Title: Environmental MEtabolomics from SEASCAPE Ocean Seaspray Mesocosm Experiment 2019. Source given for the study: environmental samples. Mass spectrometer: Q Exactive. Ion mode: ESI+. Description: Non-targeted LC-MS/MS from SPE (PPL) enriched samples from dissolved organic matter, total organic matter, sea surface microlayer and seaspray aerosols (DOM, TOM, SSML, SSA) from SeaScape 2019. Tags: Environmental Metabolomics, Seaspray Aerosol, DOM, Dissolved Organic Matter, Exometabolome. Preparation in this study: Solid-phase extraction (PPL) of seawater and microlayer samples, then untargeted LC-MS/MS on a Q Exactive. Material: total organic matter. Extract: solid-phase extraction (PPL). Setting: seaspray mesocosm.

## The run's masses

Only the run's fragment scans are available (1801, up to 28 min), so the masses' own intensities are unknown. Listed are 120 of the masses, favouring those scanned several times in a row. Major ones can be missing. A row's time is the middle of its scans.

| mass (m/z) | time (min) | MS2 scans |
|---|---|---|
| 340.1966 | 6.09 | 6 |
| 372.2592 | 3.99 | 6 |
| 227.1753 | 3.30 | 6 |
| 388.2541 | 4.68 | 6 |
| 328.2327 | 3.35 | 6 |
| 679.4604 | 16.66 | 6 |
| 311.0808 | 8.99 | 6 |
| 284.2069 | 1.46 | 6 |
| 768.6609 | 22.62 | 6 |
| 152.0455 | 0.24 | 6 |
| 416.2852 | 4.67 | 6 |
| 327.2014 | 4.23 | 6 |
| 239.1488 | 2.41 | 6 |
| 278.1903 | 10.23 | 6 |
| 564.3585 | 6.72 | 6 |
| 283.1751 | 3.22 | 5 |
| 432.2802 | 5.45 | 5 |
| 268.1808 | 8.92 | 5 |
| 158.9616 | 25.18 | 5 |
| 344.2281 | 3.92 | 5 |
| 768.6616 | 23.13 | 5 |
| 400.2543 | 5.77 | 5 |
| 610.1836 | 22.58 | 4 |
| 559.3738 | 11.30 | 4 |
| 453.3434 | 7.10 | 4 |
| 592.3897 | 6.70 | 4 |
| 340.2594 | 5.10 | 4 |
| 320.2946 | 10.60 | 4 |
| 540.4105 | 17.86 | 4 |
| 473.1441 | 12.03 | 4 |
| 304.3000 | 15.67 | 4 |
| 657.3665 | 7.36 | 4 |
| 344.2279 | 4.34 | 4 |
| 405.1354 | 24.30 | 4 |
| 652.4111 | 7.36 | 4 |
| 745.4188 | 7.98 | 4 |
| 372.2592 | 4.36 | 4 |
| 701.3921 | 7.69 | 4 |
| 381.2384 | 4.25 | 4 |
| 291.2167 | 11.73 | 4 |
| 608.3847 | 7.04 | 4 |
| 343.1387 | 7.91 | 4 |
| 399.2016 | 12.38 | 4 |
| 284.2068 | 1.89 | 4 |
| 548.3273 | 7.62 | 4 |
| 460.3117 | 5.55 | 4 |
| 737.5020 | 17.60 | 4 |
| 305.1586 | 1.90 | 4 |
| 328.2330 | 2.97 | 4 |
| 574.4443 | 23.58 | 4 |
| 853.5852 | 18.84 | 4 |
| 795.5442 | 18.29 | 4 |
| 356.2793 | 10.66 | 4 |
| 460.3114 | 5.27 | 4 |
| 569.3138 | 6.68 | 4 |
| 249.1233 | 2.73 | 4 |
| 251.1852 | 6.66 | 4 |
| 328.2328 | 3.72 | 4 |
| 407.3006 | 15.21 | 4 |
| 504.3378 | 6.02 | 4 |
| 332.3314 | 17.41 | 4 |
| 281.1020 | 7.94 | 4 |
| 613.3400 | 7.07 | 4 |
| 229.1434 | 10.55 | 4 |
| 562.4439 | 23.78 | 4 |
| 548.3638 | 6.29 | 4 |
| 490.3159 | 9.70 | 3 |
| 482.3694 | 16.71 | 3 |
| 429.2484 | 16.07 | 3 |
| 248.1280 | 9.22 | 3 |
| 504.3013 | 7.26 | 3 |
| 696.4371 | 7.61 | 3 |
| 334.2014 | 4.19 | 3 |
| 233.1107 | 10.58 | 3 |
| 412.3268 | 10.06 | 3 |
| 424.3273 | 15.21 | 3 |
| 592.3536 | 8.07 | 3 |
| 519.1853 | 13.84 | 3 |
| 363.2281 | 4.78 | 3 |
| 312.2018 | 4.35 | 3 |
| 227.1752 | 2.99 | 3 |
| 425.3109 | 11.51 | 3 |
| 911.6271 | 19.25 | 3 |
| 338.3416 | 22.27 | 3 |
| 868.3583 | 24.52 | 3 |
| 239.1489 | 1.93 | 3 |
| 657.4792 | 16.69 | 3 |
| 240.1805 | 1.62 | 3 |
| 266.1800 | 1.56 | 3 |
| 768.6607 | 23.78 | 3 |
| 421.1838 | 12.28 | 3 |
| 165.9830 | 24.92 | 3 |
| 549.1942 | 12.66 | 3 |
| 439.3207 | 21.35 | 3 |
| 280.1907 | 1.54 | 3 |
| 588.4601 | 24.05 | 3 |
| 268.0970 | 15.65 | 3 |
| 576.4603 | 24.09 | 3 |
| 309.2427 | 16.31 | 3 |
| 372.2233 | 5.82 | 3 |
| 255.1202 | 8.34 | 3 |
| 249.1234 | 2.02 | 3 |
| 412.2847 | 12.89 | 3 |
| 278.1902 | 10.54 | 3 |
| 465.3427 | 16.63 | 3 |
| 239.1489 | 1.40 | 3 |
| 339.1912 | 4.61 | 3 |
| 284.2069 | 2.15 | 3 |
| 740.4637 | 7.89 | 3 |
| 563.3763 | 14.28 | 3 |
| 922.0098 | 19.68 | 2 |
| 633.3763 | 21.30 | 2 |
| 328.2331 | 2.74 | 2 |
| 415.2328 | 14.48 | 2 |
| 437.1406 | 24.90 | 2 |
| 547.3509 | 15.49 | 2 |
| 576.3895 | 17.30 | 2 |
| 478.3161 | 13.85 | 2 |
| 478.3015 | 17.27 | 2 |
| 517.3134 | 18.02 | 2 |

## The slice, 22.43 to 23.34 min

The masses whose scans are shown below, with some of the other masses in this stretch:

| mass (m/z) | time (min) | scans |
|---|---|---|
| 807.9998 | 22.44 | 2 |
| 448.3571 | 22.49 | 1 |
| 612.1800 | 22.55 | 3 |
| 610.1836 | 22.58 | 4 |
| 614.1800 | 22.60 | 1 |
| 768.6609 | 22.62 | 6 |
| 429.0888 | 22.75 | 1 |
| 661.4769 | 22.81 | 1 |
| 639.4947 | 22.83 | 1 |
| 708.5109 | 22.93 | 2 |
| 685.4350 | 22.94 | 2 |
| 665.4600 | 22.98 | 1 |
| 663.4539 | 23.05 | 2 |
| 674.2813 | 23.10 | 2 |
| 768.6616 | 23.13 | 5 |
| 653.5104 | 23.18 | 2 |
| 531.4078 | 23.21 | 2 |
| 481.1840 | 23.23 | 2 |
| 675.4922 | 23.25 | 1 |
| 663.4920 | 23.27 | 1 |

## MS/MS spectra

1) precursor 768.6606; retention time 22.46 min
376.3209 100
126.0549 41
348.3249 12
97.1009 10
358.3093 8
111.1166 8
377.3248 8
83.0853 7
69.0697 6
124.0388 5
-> Assigned product ions: 376.3209 C24H42NO2+, 126.0549 C6H8NO2+. Tentative composition C48H86N3O4+.

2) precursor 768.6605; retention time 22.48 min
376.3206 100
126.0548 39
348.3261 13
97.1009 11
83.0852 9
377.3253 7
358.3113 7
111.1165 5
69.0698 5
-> Tentative composition C48H86N3O4+.

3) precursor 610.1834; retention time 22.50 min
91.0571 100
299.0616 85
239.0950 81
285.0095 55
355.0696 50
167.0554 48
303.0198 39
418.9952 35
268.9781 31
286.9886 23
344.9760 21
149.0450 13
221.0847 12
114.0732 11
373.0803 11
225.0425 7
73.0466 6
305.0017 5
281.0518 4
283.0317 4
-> Likely siloxane background ion.

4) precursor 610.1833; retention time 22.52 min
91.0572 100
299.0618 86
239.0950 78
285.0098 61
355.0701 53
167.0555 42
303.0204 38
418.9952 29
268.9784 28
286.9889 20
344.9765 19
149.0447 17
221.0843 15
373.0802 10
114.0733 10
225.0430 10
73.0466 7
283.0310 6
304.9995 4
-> Likely siloxane background ion.

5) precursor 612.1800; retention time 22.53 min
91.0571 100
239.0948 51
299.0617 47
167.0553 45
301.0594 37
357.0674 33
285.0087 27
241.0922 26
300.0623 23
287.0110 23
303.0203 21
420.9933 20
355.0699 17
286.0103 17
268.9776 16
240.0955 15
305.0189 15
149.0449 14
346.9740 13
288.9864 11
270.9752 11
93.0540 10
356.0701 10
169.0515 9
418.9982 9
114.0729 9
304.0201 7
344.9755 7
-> Likely siloxane background ion. A better scan would help confirm this.

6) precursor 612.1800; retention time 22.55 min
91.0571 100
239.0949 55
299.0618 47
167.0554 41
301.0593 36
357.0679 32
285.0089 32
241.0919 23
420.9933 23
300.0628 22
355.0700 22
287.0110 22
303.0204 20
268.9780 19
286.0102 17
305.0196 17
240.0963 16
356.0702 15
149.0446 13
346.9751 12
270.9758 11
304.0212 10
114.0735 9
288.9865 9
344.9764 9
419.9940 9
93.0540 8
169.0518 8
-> Likely siloxane background ion. A better scan would help confirm this.

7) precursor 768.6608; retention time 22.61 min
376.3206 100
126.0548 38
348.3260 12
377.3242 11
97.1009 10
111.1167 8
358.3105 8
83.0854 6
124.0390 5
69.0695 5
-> Tentative composition C48H86N3O4+.

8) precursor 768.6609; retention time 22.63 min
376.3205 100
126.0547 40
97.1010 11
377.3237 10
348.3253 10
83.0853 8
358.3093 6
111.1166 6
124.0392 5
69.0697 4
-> Fragments: 376.3205 C24H42NO2+, 126.0547 C6H8NO2+. Tentative composition C48H86N3O4+.

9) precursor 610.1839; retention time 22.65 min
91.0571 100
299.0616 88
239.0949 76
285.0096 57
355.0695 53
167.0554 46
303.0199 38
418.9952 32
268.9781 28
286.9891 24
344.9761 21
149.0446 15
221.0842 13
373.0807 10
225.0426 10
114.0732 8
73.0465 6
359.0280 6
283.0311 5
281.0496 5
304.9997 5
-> Likely siloxane background ion.

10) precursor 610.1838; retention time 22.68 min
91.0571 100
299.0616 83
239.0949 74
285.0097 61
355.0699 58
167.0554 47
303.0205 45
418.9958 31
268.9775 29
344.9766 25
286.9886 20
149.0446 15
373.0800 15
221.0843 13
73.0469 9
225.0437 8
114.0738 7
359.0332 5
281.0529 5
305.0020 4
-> Likely siloxane background ion.

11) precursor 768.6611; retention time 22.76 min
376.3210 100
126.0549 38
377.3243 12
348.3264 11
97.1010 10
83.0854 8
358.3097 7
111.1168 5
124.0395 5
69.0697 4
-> Fragments: 376.3210 C24H42NO2+, 126.0549 C6H8NO2+. Tentative composition C48H86N3O4+.

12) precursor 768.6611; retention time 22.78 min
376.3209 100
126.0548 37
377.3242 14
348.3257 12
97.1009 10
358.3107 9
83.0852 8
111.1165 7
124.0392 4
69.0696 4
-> Assigned product ions: 376.3209 C24H42NO2+, 348.3257 C23H42NO+, 126.0548 C6H8NO2+, 97.1009 C7H13+. Tentative composition C48H86N3O4+.

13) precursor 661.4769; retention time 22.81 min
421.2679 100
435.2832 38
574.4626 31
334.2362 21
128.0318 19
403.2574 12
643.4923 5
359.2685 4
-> Tentatively CC(C)CCCCCCCC=CCCC(=O)OC(CCCCCCCCCCC(C)C)CC(=O)NCC(=O)NC(CO)C(=O)O or a related isomer (C36H66N2O7, [M+Na]+). Likely class: Carboxylic acids and derivatives.

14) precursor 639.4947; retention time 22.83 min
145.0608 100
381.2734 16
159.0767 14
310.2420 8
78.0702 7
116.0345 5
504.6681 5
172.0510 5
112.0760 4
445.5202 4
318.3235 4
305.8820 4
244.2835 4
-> Appears at about the same time as scan 13, and the two masses fit one molecule, C36H66N2O7, as [M+Na]+ there and [M+H]+ here. So this ion is probably C36H67N2O7+.
Ranked candidates for C36H66N2O7 [M+H]+:
  CC(C)CCCCCCCC=CCCC(=O)OC(CCCCCCCCCCC(C)C)CC(=O)NCC(=O)NC(CO)C(=O)O (50%)
  CCCCCC=CCCCCCCCC(=O)OC(CCCCCCCC)CCCCCCC(=O)NCC(=O)NC(CO)C(=O)O (14%)
  not listed (36%)

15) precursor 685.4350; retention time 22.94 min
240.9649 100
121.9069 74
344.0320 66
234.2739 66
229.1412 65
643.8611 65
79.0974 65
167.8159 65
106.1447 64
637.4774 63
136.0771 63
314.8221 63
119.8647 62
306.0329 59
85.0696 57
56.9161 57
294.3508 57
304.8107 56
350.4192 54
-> Ion formula C42H63NaO4P+; adduct and structure open. This ion alone may not settle the call.

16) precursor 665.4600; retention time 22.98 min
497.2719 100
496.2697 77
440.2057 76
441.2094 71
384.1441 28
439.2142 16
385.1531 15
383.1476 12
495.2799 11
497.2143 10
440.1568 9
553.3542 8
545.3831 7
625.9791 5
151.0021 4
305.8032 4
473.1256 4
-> Tentative composition C42H64O4P+. What was isolated is the M+2 isotope of that ion.

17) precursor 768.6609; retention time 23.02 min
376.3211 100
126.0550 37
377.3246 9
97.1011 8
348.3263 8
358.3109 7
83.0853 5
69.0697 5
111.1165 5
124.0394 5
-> Tentative composition C48H86N3O4+.

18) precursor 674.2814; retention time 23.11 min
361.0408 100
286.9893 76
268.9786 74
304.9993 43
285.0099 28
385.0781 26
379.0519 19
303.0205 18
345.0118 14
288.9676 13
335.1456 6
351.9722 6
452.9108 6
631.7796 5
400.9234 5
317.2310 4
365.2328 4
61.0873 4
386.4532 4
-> Tentative formulas, best first: C29H49NNaO13S+, score 0.25. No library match.

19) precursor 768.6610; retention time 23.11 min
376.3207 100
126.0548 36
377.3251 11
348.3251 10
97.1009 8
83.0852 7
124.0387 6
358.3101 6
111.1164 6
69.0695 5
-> Tentative composition C48H86N3O4+.

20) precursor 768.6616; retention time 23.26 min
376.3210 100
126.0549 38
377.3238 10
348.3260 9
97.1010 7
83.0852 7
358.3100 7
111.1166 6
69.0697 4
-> Assigned product ions: 376.3210 C24H42NO2+, 126.0549 C6H8NO2+. Tentative composition C48H86N3O4+.

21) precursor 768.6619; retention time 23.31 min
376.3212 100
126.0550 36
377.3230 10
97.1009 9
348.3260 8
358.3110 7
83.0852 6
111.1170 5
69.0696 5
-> Tentative composition C48H86N3O4+.

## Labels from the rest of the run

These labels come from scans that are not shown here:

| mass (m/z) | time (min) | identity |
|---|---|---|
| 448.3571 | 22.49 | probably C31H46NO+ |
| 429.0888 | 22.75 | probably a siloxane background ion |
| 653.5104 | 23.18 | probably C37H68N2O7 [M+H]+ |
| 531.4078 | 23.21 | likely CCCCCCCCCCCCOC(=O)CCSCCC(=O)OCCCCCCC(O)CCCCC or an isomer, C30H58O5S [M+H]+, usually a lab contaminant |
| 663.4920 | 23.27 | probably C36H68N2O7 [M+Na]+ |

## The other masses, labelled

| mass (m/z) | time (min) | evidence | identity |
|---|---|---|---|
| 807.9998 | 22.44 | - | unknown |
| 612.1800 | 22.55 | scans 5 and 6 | probably a siloxane background ion |
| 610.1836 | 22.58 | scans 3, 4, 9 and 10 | probably a siloxane background ion |
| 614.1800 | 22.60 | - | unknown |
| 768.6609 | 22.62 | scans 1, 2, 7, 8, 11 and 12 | tentatively C48H86N3O4+ |
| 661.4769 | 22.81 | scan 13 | tentatively CC(C)CCCCCCCC=CCCC(=O)OC(CCCCCCCCCCC(C)C)CC(=O)NCC(=O)NC(CO)C(=O)O or an isomer, C36H66N2O7 [M+Na]+ |
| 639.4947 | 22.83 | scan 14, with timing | probably [M+H]+ of the molecule that gives 661.4769 (C36H66N2O7) |
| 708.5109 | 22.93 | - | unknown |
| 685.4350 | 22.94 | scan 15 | probably C42H63NaO4P+ |
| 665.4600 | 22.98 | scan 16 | perhaps an isotope peak of C42H64O4P+ |
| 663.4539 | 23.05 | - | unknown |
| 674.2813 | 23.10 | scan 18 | unknown |
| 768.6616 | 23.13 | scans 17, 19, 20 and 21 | tentatively C48H86N3O4+ |
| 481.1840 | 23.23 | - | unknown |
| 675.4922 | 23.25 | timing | probably [M+Na]+ of the molecule that gives 653.5104 (C37H68N2O7) |

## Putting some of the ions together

- At 22.81 min, 2 masses probably come from one molecule, tentatively CC(C)CCCCCCCC=CCCC(=O)OC(CCCCCCCCCCC(C)C)CC(=O)NCC(=O)NC(CO)C(=O)O or an isomer (C36H66N2O7): 661.4769 [M+Na]+ and 639.4947 [M+H]+.
- At 23.18 min, 2 masses probably come from one molecule, C37H68N2O7: 653.5104 [M+H]+ and 675.4922 [M+Na]+.